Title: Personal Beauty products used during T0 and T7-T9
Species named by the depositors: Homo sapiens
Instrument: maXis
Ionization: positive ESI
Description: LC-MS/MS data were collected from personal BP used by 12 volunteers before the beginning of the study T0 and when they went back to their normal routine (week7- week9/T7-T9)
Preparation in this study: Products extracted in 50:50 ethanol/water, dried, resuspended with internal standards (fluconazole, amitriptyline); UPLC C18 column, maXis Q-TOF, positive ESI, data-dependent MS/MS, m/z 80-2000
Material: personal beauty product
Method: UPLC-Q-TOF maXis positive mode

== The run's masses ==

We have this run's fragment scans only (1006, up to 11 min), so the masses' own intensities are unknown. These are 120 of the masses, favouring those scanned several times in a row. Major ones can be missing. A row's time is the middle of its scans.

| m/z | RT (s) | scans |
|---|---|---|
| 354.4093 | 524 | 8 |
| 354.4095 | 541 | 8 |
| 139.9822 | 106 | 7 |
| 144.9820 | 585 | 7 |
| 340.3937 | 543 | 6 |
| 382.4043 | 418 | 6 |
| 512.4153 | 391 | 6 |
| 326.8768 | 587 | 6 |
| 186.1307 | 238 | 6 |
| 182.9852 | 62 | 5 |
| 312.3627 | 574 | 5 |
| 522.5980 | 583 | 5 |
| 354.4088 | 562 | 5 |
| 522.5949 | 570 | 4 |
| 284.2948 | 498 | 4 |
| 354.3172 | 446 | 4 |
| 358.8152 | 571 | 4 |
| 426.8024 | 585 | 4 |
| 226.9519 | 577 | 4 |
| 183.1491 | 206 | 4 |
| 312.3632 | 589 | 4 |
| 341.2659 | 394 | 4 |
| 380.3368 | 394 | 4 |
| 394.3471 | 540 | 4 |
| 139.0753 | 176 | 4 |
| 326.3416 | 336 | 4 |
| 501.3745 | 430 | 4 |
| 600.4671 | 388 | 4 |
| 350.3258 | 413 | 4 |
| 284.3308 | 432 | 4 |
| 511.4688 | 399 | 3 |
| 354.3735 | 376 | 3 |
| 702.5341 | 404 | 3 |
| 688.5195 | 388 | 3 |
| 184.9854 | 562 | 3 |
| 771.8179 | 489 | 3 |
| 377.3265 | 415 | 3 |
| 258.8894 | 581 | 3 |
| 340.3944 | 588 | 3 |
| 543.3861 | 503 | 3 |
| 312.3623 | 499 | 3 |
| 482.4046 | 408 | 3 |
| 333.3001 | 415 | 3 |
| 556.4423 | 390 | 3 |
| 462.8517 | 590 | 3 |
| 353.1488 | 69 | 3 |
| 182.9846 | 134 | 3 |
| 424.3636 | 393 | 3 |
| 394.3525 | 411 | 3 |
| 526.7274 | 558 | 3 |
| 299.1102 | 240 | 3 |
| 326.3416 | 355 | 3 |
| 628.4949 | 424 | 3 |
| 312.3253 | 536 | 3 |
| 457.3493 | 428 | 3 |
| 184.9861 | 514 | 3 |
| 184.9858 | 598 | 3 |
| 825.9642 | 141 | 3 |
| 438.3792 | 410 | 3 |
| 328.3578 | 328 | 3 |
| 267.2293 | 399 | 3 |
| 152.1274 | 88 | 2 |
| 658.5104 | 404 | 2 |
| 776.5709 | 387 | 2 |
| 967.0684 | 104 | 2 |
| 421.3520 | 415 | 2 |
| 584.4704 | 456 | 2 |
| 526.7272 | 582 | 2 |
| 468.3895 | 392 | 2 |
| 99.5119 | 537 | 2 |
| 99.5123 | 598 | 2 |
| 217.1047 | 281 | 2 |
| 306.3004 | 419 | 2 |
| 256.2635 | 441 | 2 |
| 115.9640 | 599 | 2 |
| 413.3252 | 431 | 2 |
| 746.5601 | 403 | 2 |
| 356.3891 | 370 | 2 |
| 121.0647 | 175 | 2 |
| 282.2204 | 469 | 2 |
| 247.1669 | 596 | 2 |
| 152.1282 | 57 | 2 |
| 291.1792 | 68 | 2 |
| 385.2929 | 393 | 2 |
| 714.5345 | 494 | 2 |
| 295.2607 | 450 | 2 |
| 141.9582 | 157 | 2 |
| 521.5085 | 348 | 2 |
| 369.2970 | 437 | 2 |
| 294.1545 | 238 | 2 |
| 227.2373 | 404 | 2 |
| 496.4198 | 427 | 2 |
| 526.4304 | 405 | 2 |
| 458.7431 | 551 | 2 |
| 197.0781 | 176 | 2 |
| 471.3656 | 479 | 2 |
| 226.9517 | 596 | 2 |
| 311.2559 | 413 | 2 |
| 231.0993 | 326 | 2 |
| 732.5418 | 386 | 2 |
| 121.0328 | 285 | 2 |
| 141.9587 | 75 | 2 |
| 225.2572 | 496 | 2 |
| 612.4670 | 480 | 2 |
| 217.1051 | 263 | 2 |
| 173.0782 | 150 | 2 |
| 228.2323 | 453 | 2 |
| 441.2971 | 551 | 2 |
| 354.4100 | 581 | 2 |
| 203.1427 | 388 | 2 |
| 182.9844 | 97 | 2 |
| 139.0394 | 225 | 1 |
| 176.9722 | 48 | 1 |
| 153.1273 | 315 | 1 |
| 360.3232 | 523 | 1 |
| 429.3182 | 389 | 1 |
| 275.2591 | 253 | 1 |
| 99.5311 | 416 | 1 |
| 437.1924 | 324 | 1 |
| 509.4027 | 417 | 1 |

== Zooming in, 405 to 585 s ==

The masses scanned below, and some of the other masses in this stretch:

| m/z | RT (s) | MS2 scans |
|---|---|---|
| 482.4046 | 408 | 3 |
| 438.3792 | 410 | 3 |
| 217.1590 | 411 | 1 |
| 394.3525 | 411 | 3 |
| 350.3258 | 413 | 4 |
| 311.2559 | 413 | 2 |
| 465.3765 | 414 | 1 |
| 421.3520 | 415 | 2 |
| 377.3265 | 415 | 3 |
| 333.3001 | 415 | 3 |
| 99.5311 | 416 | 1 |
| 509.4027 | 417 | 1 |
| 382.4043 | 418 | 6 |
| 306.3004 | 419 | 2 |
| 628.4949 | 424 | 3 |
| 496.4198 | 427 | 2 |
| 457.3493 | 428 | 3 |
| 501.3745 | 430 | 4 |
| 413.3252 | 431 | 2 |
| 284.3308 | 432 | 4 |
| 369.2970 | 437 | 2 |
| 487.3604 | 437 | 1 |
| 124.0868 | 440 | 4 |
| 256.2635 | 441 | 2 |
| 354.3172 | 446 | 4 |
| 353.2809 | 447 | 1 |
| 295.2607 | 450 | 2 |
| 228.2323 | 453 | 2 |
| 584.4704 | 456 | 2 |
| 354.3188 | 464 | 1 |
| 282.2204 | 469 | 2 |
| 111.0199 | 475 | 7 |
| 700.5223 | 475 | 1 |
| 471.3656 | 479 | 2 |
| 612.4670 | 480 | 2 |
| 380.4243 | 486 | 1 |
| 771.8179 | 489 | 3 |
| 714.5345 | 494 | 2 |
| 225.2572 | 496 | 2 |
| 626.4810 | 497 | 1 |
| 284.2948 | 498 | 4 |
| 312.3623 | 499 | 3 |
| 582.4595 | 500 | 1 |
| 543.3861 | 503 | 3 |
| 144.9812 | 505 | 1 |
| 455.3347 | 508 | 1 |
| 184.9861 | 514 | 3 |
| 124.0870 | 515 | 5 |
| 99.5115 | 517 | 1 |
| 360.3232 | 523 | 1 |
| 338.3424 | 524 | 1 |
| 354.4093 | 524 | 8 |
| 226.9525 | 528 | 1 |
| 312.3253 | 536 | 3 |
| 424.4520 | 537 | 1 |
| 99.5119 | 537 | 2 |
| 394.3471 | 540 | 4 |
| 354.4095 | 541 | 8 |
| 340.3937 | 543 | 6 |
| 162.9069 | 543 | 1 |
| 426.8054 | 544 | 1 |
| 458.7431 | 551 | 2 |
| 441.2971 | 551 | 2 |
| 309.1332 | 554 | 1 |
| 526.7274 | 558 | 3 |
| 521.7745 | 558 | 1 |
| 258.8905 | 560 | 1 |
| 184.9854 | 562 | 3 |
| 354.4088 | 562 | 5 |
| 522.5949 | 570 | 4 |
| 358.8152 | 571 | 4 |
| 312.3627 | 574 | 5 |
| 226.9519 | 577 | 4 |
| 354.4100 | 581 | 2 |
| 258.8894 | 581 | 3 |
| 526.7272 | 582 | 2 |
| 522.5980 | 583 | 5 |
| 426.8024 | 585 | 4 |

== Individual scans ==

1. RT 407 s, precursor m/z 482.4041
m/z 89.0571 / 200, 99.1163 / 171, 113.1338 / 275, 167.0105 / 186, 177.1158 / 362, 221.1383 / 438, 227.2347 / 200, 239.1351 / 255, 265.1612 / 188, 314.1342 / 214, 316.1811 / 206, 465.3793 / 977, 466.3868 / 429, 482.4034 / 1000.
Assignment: Best ion formula, uncertain: C25H56NO7+. The call may need more than this one scan.

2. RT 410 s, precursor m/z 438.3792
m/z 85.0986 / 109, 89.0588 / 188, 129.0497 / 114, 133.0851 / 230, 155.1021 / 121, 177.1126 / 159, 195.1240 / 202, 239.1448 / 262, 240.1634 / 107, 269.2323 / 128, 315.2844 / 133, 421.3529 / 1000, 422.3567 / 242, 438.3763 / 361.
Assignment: C23H52NO6+; most likely C23H48O6 as [M+NH4]+. No structure assigned. (p = 0.91). Class: Organooxygen compounds. This scan alone may not settle the call.
Assigned peaks:
- 438.3763 C23H52NO6+ precursor
- 421.3529 C23H49O6+ (loss of NH3)
- 195.1240 C8H19O5+
Chance of each structure for C23H48O6 [M+NH4]+:
- 2-[2-[2-[2-(2-tridecoxyethoxy)ethoxy]ethoxy]ethoxy]ethanol, CCCCCCCCCCCCCOCCOCCOCCOCCOCCO (34%)
- CCCCCCCCCCC(C)COCCOCCOCCOCCOCCO (in silico) (3%)
- something else (63%)

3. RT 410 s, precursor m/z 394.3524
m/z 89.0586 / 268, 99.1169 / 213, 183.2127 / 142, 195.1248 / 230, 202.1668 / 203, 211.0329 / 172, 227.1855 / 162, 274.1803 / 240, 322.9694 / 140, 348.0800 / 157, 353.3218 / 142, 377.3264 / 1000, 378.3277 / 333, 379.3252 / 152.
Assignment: Ion formula C21H48NO5+; adduct and structure open. This scan alone may not settle the call. Much of the strong signal is not assigned to this ion.

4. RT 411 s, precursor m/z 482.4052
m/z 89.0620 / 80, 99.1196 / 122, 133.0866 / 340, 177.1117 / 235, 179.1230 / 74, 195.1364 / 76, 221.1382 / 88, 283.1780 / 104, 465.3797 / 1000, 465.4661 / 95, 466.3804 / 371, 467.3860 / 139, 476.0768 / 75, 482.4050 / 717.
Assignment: Best ion formula, uncertain: C25H56NO7+. The call may need more than this one scan. (p = 0.69).
Assigned peaks:
- 482.4050 C25H56NO7+ precursor
- 465.3797 C25H53O7+ (loss of NH3)
- 195.1364 C12H19O2+
Chance of each structure for C25H52O7 [M+NH4]+:
- CCCCCCCCCCCCCOCCOCCOCCOCCOCCOCCO (16%)
- CCCCCCCCCCCC(C)OCCOCCOCCOCCOCCOCCO (in silico) (3%)
- something else (81%)

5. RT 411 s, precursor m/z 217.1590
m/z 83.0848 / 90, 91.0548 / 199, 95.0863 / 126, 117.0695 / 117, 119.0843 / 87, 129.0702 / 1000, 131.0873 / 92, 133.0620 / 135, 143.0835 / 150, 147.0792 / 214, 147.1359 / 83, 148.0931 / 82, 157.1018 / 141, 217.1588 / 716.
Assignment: Ion formula C15H21O+; adduct and structure open. (p = 1.00). Class: Cinnamaldehydes.
Assigned peaks:
- 217.1588 C15H21O+ precursor
- 157.1018 C12H13+ (loss of C3H8O)
- 147.0792 C10H11O+ (loss of C5H10)
- 129.0702 C10H9+ (loss of C5H12O)
- 119.0843 C9H11+ (loss of C6H10O)
- 117.0695 C9H9+
- 95.0863 C7H11+
- 91.0548 C7H7+
- 83.0848 C6H11+

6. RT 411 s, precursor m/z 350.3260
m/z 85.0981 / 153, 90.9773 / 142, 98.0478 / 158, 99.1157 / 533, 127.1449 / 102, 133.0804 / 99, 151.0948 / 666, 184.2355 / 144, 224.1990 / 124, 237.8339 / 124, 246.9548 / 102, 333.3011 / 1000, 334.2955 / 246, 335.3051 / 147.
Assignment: Best ion formula, uncertain: C19H44NO4+. This scan alone may not settle the call.

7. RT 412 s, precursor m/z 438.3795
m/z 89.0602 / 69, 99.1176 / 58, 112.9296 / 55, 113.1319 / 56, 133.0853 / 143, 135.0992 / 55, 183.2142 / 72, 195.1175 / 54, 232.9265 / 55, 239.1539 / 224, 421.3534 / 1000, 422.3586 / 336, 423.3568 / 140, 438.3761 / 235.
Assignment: Best ion formula, uncertain: C23H52NO6+. The call may need more than this one scan. (p = 0.53).
Assigned peaks:
- 438.3761 C23H52NO6+ precursor
- 421.3534 C23H49O6+ (loss of NH3)
- 113.1319 C8H17+
- 99.1176 C7H15+
Chance of each structure for C23H48O6 [M+NH4]+:
- 2-[2-[2-[2-(2-tridecoxyethoxy)ethoxy]ethoxy]ethoxy]ethanol, CCCCCCCCCCCCCOCCOCCOCCOCCOCCO (13%)
- something else (87%)

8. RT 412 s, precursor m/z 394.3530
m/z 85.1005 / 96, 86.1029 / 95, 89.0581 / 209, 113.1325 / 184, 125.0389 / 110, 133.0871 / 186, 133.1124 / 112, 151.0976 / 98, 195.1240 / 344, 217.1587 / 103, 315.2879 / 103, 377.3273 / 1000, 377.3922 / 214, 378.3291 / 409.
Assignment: C21H48NO5+; most likely C21H44O5 as [M+NH4]+. No structure assigned. (p = 0.92). Class: Organooxygen compounds. This scan alone may not settle the call.
Assigned peaks:
- 377.3273 C21H45O5+ (loss of NH3)
- 315.2879 C19H39O3+
- 195.1240 C8H19O5+
- 151.0976 C6H15O4+
- 113.1325 C8H17+
- 85.1005 C6H13+
Chance of each structure for C21H44O5 [M+NH4]+:
- 2-[2-[2-(2-tridecoxyethoxy)ethoxy]ethoxy]ethanol, CCCCCCCCCCCCCOCCOCCOCCOCCO (21%)
- 2-[2-[2-[2-(11-methyldodecoxy)ethoxy]ethoxy]ethoxy]ethanol, CC(C)CCCCCCCCCCOCCOCCOCCOCCO (9%)
- CCCCCCCCCC(C)CCOCCOCCOCCOCCO (in silico) (3%)
- something else (67%)

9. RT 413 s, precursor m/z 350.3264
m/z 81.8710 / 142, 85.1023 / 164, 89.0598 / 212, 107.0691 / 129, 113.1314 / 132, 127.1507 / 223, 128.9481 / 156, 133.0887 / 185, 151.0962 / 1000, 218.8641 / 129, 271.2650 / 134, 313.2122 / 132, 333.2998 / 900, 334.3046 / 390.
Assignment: Tentatively 2-[2-(2-tridecoxyethoxy)ethoxy]ethanol, CCCCCCCCCCCCCOCCOCCOCCO or a related isomer (C19H40O4, [M+NH4]+). (p = 0.69). Class: Organooxygen compounds.
Assigned peaks:
- 333.2998 C19H41O4+ (loss of NH3)
- 271.2650 C17H35O2+
- 151.0962 C6H15O4+
- 113.1314 C8H17+
- 107.0691 C4H11O3+
- 85.1023 C6H13+

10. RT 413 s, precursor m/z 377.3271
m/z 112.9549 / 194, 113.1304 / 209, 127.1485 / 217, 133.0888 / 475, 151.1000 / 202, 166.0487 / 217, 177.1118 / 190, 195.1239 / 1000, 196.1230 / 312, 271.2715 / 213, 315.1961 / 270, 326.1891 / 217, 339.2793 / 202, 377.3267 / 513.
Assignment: Elutes with scan 8, and together they fit one molecule, C21H44O5, as [M+NH4]+ there and [M+H]+ here. That would make the ion C21H45O5+.

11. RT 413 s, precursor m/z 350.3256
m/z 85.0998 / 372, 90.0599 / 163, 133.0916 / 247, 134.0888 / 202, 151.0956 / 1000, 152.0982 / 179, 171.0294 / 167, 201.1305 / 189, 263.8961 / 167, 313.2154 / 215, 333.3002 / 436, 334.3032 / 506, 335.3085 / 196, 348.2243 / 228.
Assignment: Best ion formula, uncertain: C19H44NO4+. Much of the strong signal is not assigned to this ion.

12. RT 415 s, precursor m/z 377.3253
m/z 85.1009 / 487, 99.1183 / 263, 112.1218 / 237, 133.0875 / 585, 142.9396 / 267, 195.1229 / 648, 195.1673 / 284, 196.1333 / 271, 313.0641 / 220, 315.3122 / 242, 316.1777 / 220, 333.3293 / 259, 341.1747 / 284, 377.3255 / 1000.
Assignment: Elutes with scan 8, and the two masses fit one molecule, C21H44O5, as [M+NH4]+ there and [M+H]+ here. The ion is then C21H45O5+.

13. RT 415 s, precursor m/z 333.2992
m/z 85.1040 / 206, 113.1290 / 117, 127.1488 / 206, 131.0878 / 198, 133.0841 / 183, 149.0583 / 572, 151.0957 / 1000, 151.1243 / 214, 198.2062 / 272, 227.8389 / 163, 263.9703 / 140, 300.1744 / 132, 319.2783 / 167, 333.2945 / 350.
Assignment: Appears at about the same time as scan 9, and the two masses fit one molecule, C19H40O4, as [M+NH4]+ there and [M+H]+ here. Likely 2-[2-(2-tridecoxyethoxy)ethoxy]ethanol, CCCCCCCCCCCCCOCCOCCOCCO or a close isomer (C19H40O4, [M+H]+).

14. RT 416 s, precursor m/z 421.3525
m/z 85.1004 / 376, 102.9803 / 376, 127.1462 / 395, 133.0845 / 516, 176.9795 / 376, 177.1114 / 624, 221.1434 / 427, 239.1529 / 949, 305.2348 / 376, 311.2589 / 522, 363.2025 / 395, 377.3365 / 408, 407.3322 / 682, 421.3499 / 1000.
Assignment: Elutes with scan 2, and together they fit one molecule, C23H48O6, as [M+NH4]+ there and [M+H]+ here. So this ion is probably C23H49O6+.

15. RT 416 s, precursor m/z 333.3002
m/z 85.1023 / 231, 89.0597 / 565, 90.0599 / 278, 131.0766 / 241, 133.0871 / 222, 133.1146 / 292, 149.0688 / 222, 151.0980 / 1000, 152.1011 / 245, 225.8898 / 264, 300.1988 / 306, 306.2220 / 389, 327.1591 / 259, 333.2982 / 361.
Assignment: Appears at about the same time as scan 9, and together they fit one molecule, C19H40O4, as [M+NH4]+ there and [M+H]+ here. The ion is then C19H41O4+.

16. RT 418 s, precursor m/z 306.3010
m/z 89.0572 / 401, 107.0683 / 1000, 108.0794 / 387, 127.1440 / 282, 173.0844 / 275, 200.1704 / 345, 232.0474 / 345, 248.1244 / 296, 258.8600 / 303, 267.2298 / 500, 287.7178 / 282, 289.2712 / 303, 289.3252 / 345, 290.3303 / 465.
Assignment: Best ion formula, uncertain: C17H40NO3+. This ion alone may not settle the call. Much of the strong signal is not assigned to this ion.

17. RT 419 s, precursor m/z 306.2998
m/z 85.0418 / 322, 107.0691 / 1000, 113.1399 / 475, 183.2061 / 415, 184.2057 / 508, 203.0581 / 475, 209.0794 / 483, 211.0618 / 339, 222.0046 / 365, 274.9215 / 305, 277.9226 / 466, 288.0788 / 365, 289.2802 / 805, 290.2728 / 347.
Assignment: Best ion formula, uncertain: C17H40NO3+. This ion alone may not settle the call. Much of the strong signal is not assigned to this ion.

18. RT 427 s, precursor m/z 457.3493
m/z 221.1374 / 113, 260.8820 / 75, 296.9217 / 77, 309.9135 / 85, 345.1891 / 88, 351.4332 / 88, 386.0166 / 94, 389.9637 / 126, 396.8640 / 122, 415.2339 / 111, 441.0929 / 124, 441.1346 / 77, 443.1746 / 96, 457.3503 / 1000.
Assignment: Best ion formula, uncertain: C24H50NaO6+. This ion alone may not settle the call.

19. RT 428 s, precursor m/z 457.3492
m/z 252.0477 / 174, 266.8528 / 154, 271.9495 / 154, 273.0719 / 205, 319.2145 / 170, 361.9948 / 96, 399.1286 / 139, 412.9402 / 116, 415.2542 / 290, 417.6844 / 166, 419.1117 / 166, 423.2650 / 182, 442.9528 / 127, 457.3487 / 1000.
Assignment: Best ion formula, uncertain: C24H50NaO6+. This ion alone may not settle the call. Much of the strong signal is not assigned to this ion.

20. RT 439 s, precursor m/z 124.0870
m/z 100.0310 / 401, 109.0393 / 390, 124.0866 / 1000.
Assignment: Best ion formula, uncertain: C6H10N3+. This scan alone may not settle the call.

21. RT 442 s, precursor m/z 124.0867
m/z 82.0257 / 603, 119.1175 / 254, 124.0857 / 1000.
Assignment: Best ion formula, uncertain: C6H10N3+. This scan alone may not settle the call.

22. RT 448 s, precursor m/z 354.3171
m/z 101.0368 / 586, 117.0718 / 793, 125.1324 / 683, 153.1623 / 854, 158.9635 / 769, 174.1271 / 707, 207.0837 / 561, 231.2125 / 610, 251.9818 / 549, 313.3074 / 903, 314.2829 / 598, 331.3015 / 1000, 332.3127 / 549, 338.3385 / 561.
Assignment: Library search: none. No formula scored well.

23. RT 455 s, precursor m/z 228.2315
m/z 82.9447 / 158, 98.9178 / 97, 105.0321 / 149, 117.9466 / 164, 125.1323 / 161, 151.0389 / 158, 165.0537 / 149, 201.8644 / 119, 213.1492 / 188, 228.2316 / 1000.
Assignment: Best ion formula, uncertain: C14H30NO+. This scan alone may not settle the call.

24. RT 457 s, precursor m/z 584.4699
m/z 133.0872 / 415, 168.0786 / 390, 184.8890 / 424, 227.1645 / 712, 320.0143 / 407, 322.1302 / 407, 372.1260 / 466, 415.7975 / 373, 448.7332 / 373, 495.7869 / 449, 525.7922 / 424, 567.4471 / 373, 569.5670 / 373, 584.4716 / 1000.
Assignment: Best ion formula, uncertain: C30H66NO9+. This scan alone may not settle the call. Much of the strong signal is not assigned to this ion.

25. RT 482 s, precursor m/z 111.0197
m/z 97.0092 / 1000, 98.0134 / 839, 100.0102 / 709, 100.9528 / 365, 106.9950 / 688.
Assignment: Best ion formula, uncertain: C2H8O3P+. This scan alone may not settle the call. Much of the strong signal is not assigned to this ion.

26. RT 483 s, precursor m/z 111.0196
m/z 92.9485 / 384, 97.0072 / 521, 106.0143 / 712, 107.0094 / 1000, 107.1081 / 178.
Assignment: Best ion formula, uncertain: C2H8O3P+. This scan alone may not settle the call. Much of the strong signal is not assigned to this ion.

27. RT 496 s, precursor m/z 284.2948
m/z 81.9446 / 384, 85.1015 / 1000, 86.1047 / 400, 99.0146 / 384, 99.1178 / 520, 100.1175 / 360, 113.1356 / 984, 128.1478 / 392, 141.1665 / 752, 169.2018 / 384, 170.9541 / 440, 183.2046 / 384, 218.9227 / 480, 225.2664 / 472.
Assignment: Ion formula C18H38NO+; adduct and structure open. Much of the strong signal is not assigned to this ion.

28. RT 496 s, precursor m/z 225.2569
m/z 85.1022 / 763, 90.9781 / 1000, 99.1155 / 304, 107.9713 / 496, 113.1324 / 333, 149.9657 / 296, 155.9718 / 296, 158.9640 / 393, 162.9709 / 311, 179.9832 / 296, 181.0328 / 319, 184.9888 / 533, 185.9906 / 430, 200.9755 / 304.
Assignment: Ion formula C16H33+; adduct and structure open. This scan alone may not settle the call. Much of the strong signal is not assigned to this ion.

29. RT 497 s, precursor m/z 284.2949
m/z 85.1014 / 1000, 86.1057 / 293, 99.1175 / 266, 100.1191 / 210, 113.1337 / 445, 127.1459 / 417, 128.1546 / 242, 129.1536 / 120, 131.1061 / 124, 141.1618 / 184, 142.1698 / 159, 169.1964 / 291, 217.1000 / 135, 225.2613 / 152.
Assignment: Ion formula C18H38NO+; adduct and structure open. This scan alone may not settle the call. (p = 0.96).
Assigned peaks:
- 169.1964 C12H25+
- 113.1337 C8H17+
- 99.1175 C7H15+
- 85.1014 C6H13+

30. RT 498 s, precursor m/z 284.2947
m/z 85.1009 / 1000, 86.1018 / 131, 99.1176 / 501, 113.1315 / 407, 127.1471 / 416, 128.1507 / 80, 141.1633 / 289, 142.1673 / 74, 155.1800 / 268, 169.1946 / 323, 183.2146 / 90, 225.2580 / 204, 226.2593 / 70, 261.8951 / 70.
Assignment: Ion formula C18H38NO+; adduct and structure open. (p = 0.99).
Assigned peaks:
- 225.2580 C16H33+ (loss of C2H5NO)
- 169.1946 C12H25+
- 155.1800 C11H23+
- 141.1633 C10H21+
- 127.1471 C9H19+
- 113.1315 C8H17+
- 99.1176 C7H15+
- 85.1009 C6H13+

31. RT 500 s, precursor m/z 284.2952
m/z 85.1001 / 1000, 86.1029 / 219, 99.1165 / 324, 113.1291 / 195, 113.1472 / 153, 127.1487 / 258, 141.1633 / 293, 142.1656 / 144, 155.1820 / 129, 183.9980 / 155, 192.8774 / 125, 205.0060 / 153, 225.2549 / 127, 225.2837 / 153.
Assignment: Best ion formula, uncertain: C18H38NO+. This scan alone may not settle the call. (p = 0.90).
Assigned peaks:
- 141.1633 C10H21+
- 127.1487 C9H19+
- 99.1165 C7H15+
- 85.1001 C6H13+

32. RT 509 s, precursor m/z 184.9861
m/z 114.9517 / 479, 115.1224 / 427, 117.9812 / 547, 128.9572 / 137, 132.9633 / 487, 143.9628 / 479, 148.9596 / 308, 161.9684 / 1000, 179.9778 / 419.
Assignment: Likely inorganic or metal-containing ion. (p = 0.80)

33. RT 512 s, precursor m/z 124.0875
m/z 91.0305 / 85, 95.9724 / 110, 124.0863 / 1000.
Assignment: Best ion formula, uncertain: C6H10N3+. This scan alone may not settle the call.

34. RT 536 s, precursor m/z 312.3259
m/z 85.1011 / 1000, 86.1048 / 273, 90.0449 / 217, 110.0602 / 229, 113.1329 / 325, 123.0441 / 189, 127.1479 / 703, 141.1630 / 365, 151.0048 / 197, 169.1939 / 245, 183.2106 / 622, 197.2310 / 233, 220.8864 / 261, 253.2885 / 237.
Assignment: Ion formula C20H42NO+; adduct and structure open. (p = 0.98).
Assigned peaks:
- 253.2885 C18H37+ (loss of C2H5NO)
- 183.2106 C13H27+
- 169.1939 C12H25+
- 141.1630 C10H21+
- 127.1479 C9H19+
- 113.1329 C8H17+
- 85.1011 C6H13+

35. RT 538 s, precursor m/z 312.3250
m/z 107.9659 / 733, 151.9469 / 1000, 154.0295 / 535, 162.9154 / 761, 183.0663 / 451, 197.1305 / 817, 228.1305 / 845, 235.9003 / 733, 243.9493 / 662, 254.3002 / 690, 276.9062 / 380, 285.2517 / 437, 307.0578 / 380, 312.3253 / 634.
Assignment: Best ion formula, uncertain: C20H42NO+. This scan alone may not settle the call.

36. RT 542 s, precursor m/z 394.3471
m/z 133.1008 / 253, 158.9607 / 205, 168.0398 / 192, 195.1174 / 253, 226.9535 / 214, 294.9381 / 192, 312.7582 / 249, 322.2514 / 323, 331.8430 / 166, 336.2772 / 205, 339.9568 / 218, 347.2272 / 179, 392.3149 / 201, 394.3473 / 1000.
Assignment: Tentatively DODPA, CC(C)(C)CC(C)(C)c1ccc(Nc2ccc(C(C)(C)CC(C)(C)C)cc2)cc1 (C28H43N, [M+H]+). Much of the strong signal is not assigned to this ion.

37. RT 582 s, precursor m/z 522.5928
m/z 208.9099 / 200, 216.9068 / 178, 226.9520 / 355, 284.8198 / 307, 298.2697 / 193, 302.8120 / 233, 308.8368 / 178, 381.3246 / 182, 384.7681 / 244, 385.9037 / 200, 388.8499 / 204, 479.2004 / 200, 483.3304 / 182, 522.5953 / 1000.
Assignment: Best ion formula, uncertain: C36H76N+. This scan alone may not settle the call. Much of the strong signal is not assigned to this ion.

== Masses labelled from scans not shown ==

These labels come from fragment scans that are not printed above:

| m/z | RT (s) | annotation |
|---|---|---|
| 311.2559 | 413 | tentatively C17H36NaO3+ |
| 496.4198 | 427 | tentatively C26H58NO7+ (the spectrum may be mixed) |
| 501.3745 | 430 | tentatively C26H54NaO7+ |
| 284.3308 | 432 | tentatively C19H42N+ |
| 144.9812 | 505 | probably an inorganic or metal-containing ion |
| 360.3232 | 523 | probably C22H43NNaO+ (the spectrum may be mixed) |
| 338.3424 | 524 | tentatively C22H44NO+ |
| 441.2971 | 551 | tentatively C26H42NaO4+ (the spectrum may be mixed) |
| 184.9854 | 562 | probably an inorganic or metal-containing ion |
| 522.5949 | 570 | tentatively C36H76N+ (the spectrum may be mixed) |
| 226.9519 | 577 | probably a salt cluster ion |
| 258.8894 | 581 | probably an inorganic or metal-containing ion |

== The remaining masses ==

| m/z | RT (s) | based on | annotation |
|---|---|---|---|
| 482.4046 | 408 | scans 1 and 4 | tentatively C25H56NO7+, in a PEG-type series, so probably a contaminant |
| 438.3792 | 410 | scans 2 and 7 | probably C23H48O6 [M+NH4]+, in a PEG-type series, so probably a contaminant |
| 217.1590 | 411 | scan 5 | C15H21O+ |
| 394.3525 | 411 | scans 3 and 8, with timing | probably [M+NH4]+ of the molecule that gives 377.3265 (C21H44O5), in a PEG-type series, so probably a contaminant |
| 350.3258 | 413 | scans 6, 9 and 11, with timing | probably [M+NH4]+ of the molecule that gives 333.3001 (likely 2-[2-(2-tridecoxyethoxy)ethoxy]ethanol or an isomer), usually a lab contaminant |
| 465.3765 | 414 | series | probably a PEG-type polymer or detergent, one of a series with steps of C2H4O |
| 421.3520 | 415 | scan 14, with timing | probably [M+H]+ of the molecule that gives 438.3792 (C23H48O6), in a PEG-type series, so probably a contaminant |
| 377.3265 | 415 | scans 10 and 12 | probably C21H44O5 [M+H]+ (the spectrum may be mixed), in a PEG-type series, so probably a contaminant |
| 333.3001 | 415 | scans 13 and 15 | likely 2-[2-(2-tridecoxyethoxy)ethoxy]ethanol or an isomer, C19H40O4 [M+H]+, usually a lab contaminant |
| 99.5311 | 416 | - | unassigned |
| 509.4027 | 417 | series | probably a PEG-type polymer or detergent, one of a series with steps of C2H4O |
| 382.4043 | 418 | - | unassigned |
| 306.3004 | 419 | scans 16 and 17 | tentatively C17H40NO3+ (the spectrum may be mixed), in a PEG-type series, so probably a contaminant |
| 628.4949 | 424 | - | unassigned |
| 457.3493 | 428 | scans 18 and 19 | tentatively C24H50NaO6+ |
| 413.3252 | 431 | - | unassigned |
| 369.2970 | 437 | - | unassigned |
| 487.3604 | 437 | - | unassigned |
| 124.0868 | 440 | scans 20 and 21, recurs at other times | tentatively C6H10N3+ (perhaps background, or a peak's tail) |
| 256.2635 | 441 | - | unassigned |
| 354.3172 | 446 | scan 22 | unassigned |
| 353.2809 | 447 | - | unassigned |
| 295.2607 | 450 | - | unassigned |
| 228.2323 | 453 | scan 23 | tentatively C14H30NO+ |
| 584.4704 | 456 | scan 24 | tentatively C30H66NO9+ (the spectrum may be mixed) |
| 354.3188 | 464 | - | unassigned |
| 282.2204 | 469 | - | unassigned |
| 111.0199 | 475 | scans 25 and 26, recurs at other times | tentatively C2H8O3P+ (the spectrum may be mixed) (perhaps background, or a peak's tail) |
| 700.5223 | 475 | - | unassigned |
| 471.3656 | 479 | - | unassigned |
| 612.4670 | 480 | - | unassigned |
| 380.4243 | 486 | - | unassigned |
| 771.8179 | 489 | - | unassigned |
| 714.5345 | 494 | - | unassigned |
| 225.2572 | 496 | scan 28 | probably C16H33+ (the spectrum may be mixed) |
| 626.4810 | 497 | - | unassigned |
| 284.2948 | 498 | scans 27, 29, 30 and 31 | probably C18H38NO+ (the spectrum may be mixed) |
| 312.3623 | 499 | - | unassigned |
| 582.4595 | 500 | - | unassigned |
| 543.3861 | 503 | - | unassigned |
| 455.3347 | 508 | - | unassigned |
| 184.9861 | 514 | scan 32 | probably an inorganic or metal-containing ion |
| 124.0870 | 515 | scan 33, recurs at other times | tentatively C6H10N3+ (perhaps background, or a peak's tail) |
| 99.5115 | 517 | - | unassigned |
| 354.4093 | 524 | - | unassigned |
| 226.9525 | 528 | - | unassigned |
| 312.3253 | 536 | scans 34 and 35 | C20H42NO+ |
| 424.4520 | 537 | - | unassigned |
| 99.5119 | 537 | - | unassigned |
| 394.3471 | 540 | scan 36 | tentatively DODPA, C28H43N [M+H]+ (the spectrum may be mixed), usually a lab contaminant |
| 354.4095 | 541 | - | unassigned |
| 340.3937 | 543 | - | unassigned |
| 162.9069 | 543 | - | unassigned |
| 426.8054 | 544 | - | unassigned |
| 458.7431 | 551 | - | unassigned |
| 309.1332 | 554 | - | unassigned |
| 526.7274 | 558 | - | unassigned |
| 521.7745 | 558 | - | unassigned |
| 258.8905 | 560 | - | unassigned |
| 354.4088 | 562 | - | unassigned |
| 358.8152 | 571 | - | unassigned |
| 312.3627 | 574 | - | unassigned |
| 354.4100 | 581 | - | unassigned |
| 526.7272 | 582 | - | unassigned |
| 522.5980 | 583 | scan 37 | tentatively C36H76N+ (the spectrum may be mixed) |
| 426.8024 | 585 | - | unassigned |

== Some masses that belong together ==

- At 410 s, 2 masses probably come from one molecule, C23H48O6, in a PEG-type series, so probably a contaminant: 438.3792 [M+NH4]+ and 421.3520 [M+H]+.
- At 415 s, 2 masses probably come from one molecule, C21H44O5, in a PEG-type series, so probably a contaminant: 377.3265 [M+H]+ and 394.3525 [M+NH4]+.
- At 415 s, 2 masses probably come from one molecule, likely 2-[2-(2-tridecoxyethoxy)ethoxy]ethanol or an isomer (C19H40O4), usually a lab contaminant: 333.3001 [M+H]+ and 350.3258 [M+NH4]+.